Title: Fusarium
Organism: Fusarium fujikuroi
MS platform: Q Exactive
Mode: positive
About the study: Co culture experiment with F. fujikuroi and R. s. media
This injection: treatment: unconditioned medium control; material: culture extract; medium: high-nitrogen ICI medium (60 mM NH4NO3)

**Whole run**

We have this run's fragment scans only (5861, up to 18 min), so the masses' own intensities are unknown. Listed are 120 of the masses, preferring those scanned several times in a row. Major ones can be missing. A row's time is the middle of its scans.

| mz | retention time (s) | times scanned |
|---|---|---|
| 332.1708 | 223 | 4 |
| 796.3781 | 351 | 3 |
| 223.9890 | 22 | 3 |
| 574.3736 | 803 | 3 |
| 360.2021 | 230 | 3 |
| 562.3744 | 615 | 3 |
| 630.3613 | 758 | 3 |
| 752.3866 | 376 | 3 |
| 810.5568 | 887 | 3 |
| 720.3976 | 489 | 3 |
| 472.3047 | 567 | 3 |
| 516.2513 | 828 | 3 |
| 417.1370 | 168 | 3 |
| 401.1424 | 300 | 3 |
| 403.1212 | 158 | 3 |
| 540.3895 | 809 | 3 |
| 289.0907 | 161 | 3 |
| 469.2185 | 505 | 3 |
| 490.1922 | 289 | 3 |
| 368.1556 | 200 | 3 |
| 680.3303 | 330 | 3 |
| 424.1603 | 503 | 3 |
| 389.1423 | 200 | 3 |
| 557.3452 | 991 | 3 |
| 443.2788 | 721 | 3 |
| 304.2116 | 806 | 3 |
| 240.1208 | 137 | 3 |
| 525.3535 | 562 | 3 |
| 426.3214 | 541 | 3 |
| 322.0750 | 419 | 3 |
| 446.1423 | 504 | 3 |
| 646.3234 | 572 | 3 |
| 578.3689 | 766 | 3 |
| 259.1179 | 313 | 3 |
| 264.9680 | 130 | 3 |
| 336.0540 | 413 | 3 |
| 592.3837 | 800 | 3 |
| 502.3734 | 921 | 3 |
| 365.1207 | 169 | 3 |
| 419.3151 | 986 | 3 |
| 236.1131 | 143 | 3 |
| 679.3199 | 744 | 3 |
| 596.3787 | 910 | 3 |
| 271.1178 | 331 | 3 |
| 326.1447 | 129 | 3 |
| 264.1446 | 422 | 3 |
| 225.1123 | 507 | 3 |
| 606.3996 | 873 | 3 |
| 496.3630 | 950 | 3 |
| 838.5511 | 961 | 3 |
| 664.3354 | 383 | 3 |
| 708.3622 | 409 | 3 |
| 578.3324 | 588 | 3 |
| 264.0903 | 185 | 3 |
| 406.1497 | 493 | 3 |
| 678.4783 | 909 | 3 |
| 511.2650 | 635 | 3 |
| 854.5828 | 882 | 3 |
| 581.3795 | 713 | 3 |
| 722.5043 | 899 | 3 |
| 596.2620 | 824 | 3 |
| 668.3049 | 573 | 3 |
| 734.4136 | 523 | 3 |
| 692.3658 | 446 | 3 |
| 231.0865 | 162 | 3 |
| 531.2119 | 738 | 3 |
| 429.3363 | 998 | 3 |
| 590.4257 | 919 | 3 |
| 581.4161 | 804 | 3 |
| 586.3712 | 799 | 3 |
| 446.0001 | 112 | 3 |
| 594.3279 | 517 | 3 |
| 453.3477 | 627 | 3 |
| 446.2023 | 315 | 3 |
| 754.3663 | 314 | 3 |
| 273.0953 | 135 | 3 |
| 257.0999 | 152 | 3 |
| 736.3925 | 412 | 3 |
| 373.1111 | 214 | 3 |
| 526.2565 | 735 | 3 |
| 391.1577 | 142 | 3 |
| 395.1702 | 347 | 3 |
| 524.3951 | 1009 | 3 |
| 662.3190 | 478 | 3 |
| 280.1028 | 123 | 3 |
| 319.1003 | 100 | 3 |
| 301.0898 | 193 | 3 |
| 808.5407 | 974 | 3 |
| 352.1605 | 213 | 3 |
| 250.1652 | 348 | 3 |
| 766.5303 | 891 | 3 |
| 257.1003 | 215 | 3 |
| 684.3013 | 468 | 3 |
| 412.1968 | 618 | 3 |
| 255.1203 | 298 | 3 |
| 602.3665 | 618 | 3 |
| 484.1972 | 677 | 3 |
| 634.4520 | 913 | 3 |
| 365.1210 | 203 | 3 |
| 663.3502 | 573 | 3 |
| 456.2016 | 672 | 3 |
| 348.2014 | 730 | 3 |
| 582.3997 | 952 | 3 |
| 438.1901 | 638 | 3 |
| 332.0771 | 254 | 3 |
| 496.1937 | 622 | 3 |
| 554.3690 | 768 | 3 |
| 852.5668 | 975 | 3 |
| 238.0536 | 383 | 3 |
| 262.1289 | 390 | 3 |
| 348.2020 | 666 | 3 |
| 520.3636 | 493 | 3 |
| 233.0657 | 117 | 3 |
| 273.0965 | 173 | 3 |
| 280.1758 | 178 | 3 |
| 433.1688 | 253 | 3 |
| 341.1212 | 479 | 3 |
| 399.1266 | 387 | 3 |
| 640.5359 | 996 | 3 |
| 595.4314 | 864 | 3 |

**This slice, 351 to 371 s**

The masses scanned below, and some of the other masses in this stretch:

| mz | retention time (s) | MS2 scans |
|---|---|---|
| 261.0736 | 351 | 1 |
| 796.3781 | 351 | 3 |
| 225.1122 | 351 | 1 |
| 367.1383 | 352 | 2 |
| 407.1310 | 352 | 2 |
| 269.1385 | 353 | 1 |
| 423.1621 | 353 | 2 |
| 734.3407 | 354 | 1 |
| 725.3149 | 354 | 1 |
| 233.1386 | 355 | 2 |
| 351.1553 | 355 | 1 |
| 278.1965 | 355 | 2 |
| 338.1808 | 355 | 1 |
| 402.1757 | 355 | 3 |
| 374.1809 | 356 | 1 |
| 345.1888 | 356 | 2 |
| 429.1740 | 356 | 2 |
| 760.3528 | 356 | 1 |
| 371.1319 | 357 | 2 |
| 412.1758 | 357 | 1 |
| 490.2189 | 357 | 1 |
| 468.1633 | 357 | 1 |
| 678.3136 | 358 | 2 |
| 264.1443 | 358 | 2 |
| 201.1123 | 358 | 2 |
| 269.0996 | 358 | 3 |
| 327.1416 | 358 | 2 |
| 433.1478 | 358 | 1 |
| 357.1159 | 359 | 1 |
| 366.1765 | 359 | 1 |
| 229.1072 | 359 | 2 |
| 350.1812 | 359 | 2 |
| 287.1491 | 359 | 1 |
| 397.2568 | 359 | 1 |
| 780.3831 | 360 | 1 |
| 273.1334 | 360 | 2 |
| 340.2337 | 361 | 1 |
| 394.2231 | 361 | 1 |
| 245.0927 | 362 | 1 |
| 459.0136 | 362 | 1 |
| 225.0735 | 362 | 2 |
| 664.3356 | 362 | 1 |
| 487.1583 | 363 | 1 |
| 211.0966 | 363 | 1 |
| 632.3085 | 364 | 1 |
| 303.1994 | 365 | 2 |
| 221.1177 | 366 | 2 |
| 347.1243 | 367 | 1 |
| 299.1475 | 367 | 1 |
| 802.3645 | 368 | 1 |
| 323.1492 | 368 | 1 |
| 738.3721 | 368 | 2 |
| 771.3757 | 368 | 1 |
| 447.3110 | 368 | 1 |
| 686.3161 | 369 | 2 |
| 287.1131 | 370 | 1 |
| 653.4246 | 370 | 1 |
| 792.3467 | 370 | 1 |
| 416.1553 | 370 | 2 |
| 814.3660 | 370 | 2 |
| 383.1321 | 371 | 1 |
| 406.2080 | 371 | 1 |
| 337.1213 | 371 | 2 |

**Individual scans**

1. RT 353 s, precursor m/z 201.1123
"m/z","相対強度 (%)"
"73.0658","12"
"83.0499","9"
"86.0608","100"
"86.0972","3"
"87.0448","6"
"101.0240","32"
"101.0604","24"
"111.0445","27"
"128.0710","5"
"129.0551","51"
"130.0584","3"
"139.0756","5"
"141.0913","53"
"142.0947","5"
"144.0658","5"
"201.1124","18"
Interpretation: The ion is C10H17O4+.
Peak assignments:
- 73.0658 C4H9O+
- 83.0499 C5H7O+
- 87.0448 C4H7O2+
- 101.0240 C4H5O3+
- 101.0604 C5H9O2+
- 111.0445 C6H7O2+ (C4H10O2 lost)
- 129.0551 C6H9O3+ (C4H8O lost)
- 139.0756 C8H11O2+ (C2H6O2 lost)
- 141.0913 C8H13O2+ (C2H4O2 lost)
- 201.1124 precursor
Ranked candidates for C10H16O4 [M+H]+:
- 1,6-dioxacyclododecane-7,12-dione, O=C1CCCCC(=O)OCCCCO1, p=10%
- other, p=90%

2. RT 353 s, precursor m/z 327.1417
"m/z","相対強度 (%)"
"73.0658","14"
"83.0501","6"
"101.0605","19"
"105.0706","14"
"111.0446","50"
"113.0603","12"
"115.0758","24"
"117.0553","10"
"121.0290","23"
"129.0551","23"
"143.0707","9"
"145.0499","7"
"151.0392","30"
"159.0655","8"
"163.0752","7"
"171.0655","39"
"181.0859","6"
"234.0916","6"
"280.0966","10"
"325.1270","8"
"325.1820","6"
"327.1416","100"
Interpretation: By mass alone: 129.0551 C6H9O3+, 117.0553 C5H9O3+, 115.0758 C6H11O2+, 113.0603 C6H9O2+, 111.0446 C6H7O2+, 105.0706 C8H9+, 101.0605 C5H9O2+, 83.0501 C5H7O+.

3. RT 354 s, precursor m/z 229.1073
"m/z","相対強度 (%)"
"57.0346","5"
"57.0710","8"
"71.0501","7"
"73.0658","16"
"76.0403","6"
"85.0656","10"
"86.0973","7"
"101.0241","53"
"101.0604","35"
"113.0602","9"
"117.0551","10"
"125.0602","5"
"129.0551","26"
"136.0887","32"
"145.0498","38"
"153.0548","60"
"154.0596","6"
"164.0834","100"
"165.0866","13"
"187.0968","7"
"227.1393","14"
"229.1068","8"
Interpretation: Tentative composition C11H17O5+. Another ion of the same compound would help confirm this.
Peak assignments:
- 57.0346 C3H5O+
- 57.0710 C4H9+
- 71.0501 C4H7O+
- 73.0658 C4H9O+
- 85.0656 C5H9O+
- 101.0241 C4H5O3+
- 101.0604 C5H9O2+
- 113.0602 C6H9O2+
- 117.0551 C5H9O3+
- 125.0602 C7H9O2+
- 129.0551 C6H9O3+
- 136.0887 C9H12O+•
- 145.0498 C6H9O4+ (C5H8O lost)
- 153.0548 C8H9O3+ (C3H8O2 lost)
- 164.0834 C10H12O2+•
- 187.0968 C9H15O4+ (C2H2O lost)
- 229.1068 precursor

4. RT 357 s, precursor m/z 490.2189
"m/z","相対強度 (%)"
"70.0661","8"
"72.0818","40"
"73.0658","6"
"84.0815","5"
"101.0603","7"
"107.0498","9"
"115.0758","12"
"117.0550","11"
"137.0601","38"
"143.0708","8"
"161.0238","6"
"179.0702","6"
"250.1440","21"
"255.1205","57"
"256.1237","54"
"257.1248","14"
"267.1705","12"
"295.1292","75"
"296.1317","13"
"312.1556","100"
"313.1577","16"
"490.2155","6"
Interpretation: By mass alone: 117.0550 C5H9O3+, 115.0758 C6H11O2+, 107.0498 C7H7O+, 101.0603 C5H9O2+, 84.0815 C5H10N+.

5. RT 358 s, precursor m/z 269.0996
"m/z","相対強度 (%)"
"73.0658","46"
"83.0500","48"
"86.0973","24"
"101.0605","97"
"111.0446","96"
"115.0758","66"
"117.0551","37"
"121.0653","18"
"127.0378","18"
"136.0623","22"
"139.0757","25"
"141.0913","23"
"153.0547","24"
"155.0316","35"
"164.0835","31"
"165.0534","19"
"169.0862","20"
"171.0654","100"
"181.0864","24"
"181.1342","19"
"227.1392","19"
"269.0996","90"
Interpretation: By mass alone: 141.0913 C8H13O2+, 117.0551 C5H9O3+, 115.0758 C6H11O2+, 111.0446 C6H7O2+, 101.0605 C5H9O2+, 83.0500 C5H7O+.

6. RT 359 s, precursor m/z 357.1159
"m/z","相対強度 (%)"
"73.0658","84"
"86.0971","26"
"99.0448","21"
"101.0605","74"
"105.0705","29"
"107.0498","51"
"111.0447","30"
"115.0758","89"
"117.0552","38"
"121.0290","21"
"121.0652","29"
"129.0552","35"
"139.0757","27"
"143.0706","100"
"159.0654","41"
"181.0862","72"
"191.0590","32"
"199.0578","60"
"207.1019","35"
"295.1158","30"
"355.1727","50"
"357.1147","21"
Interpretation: By mass alone: 129.0552 C6H9O3+, 121.0652 C8H9O+, 117.0552 C5H9O3+, 115.0758 C6H11O2+, 111.0447 C6H7O2+, 107.0498 C7H7O+, 105.0705 C8H9+, 101.0605 C5H9O2+, 99.0448 C5H7O2+, 86.0971 C5H12N+. Possible markers: 86.0971 (leucine or isoleucine immonium).

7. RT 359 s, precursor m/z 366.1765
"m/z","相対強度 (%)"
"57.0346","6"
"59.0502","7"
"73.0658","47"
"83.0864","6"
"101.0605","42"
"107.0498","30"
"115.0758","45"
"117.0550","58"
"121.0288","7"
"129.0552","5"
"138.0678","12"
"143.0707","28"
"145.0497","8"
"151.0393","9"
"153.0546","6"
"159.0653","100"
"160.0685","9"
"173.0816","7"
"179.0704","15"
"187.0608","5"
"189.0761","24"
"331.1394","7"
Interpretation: By mass alone: 129.0552 C6H9O3+, 117.0550 C5H9O3+, 115.0758 C6H11O2+, 107.0498 C7H7O+, 101.0605 C5H9O2+, 83.0864 C6H11+, 73.0658 C4H9O+. Formula candidates: C15H28NO9+, score 0.48.

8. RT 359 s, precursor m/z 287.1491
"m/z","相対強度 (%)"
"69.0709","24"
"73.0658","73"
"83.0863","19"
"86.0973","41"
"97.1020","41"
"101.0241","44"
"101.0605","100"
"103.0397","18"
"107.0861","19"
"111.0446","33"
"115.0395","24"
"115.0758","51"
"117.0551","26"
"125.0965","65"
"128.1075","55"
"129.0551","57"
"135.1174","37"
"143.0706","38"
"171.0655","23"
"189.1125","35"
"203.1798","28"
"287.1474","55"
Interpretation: Mass differences fit C6H10O5 to 125.0965, C6H12O6 to 107.0861. By mass alone: 135.1174 C10H15+, 129.0551 C6H9O3+, 128.1075 C7H14NO+, 125.0965 C8H13O+, 117.0551 C5H9O3+, 115.0758 C6H11O2+, 115.0395 C5H7O3+, 111.0446 C6H7O2+, 107.0861 C8H11+, 103.0397 C4H7O3+, 101.0605 C5H9O2+, 101.0241 C4H5O3+, 97.1020 C7H13+, 86.0973 C5H12N+, 83.0863 C6H11+, 73.0658 C4H9O+. Possible markers: 86.0973 (leucine or isoleucine immonium).

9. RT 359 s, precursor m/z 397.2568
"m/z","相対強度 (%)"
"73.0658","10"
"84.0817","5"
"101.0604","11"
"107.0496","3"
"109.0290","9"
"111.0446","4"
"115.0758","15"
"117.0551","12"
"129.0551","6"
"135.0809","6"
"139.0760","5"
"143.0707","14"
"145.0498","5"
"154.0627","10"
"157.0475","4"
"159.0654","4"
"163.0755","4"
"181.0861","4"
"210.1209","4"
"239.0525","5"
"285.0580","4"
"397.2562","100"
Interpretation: By mass alone: 135.0809 C9H11O+, 129.0551 C6H9O3+, 117.0551 C5H9O3+, 115.0758 C6H11O2+, 111.0446 C6H7O2+, 109.0290 C6H5O2+, 107.0496 C7H7O+, 101.0604 C5H9O2+, 84.0817 C5H10N+. Possible markers: 84.0817 (lysine or pipecolate immonium).

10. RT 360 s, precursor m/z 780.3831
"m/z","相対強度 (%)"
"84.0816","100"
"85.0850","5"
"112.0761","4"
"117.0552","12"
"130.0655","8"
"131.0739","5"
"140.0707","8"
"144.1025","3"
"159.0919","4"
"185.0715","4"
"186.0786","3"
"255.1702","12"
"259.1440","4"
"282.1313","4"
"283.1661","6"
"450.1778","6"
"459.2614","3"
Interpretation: By mass alone: 130.0655 C9H8N+, 117.0552 C5H9O3+, 84.0816 C5H10N+. Possible markers: 84.0816 (lysine or pipecolate immonium).

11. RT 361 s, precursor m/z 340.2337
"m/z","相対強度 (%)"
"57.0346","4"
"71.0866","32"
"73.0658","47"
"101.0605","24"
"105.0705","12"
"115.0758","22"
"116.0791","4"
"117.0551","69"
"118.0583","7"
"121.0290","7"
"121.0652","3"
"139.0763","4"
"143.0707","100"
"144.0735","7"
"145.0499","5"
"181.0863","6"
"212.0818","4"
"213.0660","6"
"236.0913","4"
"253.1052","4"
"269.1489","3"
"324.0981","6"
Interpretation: By mass alone: 117.0551 C5H9O3+, 115.0758 C6H11O2+, 105.0705 C8H9+, 101.0605 C5H9O2+.

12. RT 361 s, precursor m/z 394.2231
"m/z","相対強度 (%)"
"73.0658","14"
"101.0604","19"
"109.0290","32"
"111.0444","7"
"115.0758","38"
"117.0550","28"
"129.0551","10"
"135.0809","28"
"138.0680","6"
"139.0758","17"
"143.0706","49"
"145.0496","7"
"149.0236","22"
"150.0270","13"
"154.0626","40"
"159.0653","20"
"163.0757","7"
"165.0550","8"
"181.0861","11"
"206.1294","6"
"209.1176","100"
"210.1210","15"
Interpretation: [M+NH4]+ of C21H28O6; probably Bisphenol A bis(2,3-dihydroxypropyl) ether, CC(C)(c1ccc(OCC(O)CO)cc1)c1ccc(OCC(O)CO)cc1 or a near isomer.
Peak assignments:
- 73.0658 C4H9O+
- 101.0604 C5H9O2+
- 109.0290 C6H5O2+
- 111.0444 C6H7O2+
- 115.0758 C6H11O2+
- 117.0550 C5H9O3+
- 129.0551 C6H9O3+
- 135.0809 C9H11O+
- 139.0758 C8H11O2+
- 145.0496 C6H9O4+
- 149.0236 C8H5O3+
- 154.0626 C8H10O3+•
- 159.0653 C7H11O4+
- 163.0757 C10H11O2+
- 165.0550 C9H9O3+
- 181.0861 C10H13O3+
- 209.1176 C12H17O3+
Ranked candidates for C21H28O6 [M+NH4]+:
- Bisphenol A bis(2,3-dihydroxypropyl) ether, CC(C)(c1ccc(OCC(O)CO)cc1)c1ccc(OCC(O)CO)cc1, p=18%
- other, p=82%

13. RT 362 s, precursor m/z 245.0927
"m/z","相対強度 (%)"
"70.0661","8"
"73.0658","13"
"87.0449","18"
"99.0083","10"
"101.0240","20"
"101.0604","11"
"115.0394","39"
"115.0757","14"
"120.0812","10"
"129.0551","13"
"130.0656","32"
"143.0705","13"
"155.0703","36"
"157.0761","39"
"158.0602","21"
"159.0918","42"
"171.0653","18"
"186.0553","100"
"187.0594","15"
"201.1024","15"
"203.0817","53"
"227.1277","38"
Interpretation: Ion C13H13N2O3+, likely [M+H]+ of C13H12N2O3; structure open.
Peak assignments:
- 70.0661 C4H8N+
- 87.0449 C4H7O2+
- 99.0083 C4H3O3+
- 101.0240 C4H5O3+
- 101.0604 C5H9O2+
- 115.0394 C5H7O3+
- 120.0812 C8H10N+
- 129.0551 C6H9O3+
- 130.0656 C9H8N+
- 157.0761 C10H9N2+ (C3H4O3 lost)
- 158.0602 C10H8NO+ (C3H5NO2 lost)
- 159.0918 C10H11N2+ (C3H2O3 lost)
- 186.0553 C11H8NO2+ (C2H5NO lost)
- 201.1024 C12H13N2O+ (CO2 lost)
- 203.0817 C11H11N2O2+ (C2H2O lost)

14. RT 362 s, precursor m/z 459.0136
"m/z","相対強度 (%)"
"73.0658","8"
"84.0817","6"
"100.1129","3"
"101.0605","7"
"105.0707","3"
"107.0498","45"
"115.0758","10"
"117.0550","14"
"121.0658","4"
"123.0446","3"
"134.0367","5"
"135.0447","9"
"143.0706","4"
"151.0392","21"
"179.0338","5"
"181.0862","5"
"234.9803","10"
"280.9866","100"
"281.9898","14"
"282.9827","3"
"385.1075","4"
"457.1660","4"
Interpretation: By mass alone: 117.0550 C5H9O3+, 115.0758 C6H11O2+, 107.0498 C7H7O+, 101.0605 C5H9O2+, 84.0817 C5H10N+.

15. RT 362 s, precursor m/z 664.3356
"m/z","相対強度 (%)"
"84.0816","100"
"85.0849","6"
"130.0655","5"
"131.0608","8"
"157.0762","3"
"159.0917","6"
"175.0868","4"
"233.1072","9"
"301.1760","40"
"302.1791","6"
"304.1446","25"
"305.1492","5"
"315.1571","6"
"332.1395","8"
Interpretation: By mass alone: 159.0917 C10H11N2+, 131.0608 C8H7N2+, 130.0655 C9H8N+, 84.0816 C5H10N+. Possible markers: 84.0816 (lysine or pipecolate immonium).

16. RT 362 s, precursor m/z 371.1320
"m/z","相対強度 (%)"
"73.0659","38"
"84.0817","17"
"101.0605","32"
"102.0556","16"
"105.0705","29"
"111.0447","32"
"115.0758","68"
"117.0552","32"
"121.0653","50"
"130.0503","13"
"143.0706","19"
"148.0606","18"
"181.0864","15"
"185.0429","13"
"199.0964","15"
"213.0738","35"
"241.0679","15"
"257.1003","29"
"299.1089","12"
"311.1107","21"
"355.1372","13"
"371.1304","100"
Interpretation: By mass alone: 130.0503 C5H8NO3+, 121.0653 C8H9O+, 117.0552 C5H9O3+, 115.0758 C6H11O2+, 111.0447 C6H7O2+, 105.0705 C8H9+, 102.0556 C4H8NO2+, 101.0605 C5H9O2+, 84.0817 C5H10N+. Possible markers: 84.0817 (lysine or pipecolate immonium).

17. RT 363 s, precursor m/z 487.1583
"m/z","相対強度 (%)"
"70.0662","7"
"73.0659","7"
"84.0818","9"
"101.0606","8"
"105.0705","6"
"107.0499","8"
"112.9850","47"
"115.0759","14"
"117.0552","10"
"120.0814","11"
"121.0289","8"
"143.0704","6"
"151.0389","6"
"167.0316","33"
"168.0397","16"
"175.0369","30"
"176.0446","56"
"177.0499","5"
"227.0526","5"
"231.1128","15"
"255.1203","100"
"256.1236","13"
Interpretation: By mass alone: 120.0814 C8H10N+, 117.0552 C5H9O3+, 115.0759 C6H11O2+, 107.0499 C7H7O+, 105.0705 C8H9+, 101.0606 C5H9O2+, 84.0818 C5H10N+.

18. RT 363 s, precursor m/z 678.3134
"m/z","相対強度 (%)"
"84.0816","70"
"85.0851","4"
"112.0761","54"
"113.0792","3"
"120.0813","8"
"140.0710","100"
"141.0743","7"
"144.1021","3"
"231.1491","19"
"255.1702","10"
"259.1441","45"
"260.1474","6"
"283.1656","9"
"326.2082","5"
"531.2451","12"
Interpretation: By mass alone: 140.0710 C7H10NO2+, 120.0813 C8H10N+, 112.0761 C6H10NO+, 84.0816 C5H10N+. Possible markers: 84.0816 (lysine or pipecolate immonium).

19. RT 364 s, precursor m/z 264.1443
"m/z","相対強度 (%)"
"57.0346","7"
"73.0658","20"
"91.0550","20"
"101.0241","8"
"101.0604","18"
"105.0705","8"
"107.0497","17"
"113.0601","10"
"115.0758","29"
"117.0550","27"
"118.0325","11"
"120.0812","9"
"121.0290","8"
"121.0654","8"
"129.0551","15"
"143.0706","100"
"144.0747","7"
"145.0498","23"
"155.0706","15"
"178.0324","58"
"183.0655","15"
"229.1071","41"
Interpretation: Tentative composition C11H22NO6+.
Peak assignments:
- 57.0346 C3H5O+
- 73.0658 C4H9O+
- 91.0550 C7H7+
- 101.0241 C4H5O3+
- 101.0604 C5H9O2+
- 105.0705 C8H9+
- 107.0497 C7H7O+
- 113.0601 C6H9O2+
- 115.0758 C6H11O2+
- 117.0550 C5H9O3+
- 121.0290 C7H5O2+
- 121.0654 C8H9O+
- 129.0551 C6H9O3+
- 145.0498 C6H9O4+
- 155.0706 C8H11O3+
- 183.0655 C9H11O4+
- 229.1071 C11H17O5+ (H2O + NH3 lost)

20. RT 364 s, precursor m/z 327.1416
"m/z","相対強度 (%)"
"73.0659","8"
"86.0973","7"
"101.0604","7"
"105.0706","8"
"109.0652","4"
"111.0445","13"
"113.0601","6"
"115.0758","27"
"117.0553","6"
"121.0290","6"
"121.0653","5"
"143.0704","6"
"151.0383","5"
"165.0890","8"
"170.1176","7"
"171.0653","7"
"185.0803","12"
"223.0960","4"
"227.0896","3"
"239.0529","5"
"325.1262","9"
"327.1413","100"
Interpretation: Mass differences fit C6H10O5 to 165.0890. By mass alone: 121.0653 C8H9O+, 117.0553 C5H9O3+, 115.0758 C6H11O2+, 113.0601 C6H9O2+, 111.0445 C6H7O2+, 109.0652 C7H9O+, 105.0706 C8H9+, 101.0604 C5H9O2+, 86.0973 C5H12N+. Possible markers: 86.0973 (leucine or isoleucine immonium).

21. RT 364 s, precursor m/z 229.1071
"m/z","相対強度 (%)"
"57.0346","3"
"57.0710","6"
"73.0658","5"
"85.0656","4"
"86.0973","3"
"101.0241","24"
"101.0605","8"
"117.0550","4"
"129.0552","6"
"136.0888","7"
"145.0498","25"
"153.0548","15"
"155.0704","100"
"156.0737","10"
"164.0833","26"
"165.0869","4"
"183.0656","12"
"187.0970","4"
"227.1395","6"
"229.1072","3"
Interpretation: Tentative composition C11H17O5+. Another ion of the same compound would help confirm this.
Peak assignments:
- 73.0658 C4H9O+
- 85.0656 C5H9O+
- 101.0241 C4H5O3+
- 101.0605 C5H9O2+
- 117.0550 C5H9O3+
- 129.0552 C6H9O3+
- 145.0498 C6H9O4+ (C5H8O lost)
- 153.0548 C8H9O3+ (C3H8O2 lost)
- 155.0704 C8H11O3+ (C3H6O2 lost)
- 164.0833 C10H12O2+•
- 183.0656 C9H11O4+ (C2H6O lost)
- 187.0970 C9H15O4+ (C2H2O lost)
- 229.1072 precursor

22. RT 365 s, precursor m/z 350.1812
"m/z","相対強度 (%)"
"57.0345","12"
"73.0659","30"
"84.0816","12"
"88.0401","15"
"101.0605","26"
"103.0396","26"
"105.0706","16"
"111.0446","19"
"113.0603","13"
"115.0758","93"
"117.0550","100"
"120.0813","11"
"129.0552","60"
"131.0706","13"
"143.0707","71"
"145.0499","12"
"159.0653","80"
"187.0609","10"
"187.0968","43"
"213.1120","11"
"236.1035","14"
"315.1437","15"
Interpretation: Tentative composition C15H28NO8+.
Peak assignments:
- 57.0345 C3H5O+
- 73.0659 C4H9O+
- 101.0605 C5H9O2+
- 103.0396 C4H7O3+
- 105.0706 C8H9+
- 111.0446 C6H7O2+
- 113.0603 C6H9O2+
- 115.0758 C6H11O2+
- 117.0550 C5H9O3+
- 129.0552 C6H9O3+
- 131.0706 C6H11O3+
- 145.0499 C6H9O4+
- 159.0653 C7H11O4+
- 187.0609 C8H11O5+
- 187.0968 C9H15O4+
- 213.1120 C11H17O4+
- 315.1437 C15H23O7+ (H2O + NH3 lost)

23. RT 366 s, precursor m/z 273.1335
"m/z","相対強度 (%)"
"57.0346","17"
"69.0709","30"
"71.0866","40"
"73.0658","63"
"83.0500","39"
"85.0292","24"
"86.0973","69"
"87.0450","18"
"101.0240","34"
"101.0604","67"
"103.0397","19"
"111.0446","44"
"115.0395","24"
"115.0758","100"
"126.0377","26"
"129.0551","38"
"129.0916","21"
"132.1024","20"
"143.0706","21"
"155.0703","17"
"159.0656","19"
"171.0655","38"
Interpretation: By mass alone: 132.1024 C6H14NO2+, 129.0916 C7H13O2+, 129.0551 C6H9O3+, 115.0758 C6H11O2+, 115.0395 C5H7O3+, 111.0446 C6H7O2+, 103.0397 C4H7O3+, 101.0604 C5H9O2+, 101.0240 C4H5O3+, 87.0450 C4H7O2+, 86.0973 C5H12N+, 85.0292 C4H5O2+, 83.0500 C5H7O+. Possible markers: 86.0973 (leucine or isoleucine immonium).

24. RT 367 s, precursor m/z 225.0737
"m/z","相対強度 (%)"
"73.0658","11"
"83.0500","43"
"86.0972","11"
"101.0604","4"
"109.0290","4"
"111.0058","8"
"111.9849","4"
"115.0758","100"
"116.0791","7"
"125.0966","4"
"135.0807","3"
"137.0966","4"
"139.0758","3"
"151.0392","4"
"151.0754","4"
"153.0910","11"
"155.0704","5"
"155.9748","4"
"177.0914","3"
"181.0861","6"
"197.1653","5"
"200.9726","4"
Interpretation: By mass alone: 115.0758 C6H11O2+, 83.0500 C5H7O+, 73.0658 C4H9O+.

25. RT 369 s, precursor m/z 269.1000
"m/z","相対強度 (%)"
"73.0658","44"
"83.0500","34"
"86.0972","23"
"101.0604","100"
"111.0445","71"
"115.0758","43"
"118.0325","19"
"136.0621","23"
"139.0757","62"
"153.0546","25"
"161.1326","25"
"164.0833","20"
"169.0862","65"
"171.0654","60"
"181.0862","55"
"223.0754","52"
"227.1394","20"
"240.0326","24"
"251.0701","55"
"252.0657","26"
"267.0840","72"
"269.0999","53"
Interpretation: By mass alone: 136.0621 C5H6N5+, 115.0758 C6H11O2+, 111.0445 C6H7O2+, 101.0604 C5H9O2+, 86.0972 C5H12N+, 83.0500 C5H7O+, 73.0658 C4H9O+. Possible markers: 136.0621 (protonated adenine), 86.0972 (leucine or isoleucine immonium).

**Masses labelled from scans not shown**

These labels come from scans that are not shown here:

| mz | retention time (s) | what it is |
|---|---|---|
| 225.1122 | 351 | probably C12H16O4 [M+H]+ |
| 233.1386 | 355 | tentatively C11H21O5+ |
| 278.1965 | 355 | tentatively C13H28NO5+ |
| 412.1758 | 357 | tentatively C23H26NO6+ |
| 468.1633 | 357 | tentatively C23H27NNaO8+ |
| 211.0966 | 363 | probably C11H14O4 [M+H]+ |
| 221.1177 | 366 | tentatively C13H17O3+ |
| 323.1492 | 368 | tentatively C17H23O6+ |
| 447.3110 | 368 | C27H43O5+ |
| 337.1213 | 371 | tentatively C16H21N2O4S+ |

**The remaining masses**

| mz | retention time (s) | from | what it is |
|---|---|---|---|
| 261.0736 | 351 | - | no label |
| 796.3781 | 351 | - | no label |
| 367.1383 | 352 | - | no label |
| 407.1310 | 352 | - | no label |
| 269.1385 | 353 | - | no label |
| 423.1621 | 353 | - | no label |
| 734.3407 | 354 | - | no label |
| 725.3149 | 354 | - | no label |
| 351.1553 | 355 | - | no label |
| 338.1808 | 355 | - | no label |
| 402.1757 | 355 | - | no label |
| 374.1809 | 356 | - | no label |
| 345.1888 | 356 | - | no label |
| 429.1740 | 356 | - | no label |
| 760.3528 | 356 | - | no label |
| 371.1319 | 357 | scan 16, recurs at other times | no label (perhaps background, or a peak's tail) |
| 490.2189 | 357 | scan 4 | no label |
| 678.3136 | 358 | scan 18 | no label |
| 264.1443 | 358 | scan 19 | tentatively C11H22NO6+ |
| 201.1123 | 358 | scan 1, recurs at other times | C10H17O4+ (perhaps background, or a peak's tail) |
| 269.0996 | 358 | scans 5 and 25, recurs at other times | no label (perhaps background, or a peak's tail) |
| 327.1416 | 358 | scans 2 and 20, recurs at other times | no label (perhaps background, or a peak's tail) |
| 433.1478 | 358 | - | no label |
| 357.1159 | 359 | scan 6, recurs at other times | no label (perhaps background, or a peak's tail) |
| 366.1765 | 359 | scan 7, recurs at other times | no label (perhaps background, or a peak's tail) |
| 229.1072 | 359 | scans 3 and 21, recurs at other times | tentatively C11H17O5+ (perhaps background, or a peak's tail) |
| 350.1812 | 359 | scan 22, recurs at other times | tentatively C15H28NO8+ (perhaps background, or a peak's tail) |
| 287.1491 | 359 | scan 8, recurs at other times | no label (perhaps background, or a peak's tail) |
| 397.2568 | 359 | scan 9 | no label |
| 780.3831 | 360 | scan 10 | no label |
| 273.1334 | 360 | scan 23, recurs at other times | no label (perhaps background, or a peak's tail) |
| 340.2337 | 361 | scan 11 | no label |
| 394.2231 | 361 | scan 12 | likely Bisphenol A bis(2,3-dihydroxypropyl) ether or an isomer, C21H28O6 [M+NH4]+, usually a lab contaminant |
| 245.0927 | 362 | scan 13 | probably C13H12N2O3 [M+H]+ |
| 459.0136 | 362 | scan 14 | no label |
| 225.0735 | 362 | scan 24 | no label |
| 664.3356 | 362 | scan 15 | no label |
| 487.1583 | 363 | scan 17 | no label |
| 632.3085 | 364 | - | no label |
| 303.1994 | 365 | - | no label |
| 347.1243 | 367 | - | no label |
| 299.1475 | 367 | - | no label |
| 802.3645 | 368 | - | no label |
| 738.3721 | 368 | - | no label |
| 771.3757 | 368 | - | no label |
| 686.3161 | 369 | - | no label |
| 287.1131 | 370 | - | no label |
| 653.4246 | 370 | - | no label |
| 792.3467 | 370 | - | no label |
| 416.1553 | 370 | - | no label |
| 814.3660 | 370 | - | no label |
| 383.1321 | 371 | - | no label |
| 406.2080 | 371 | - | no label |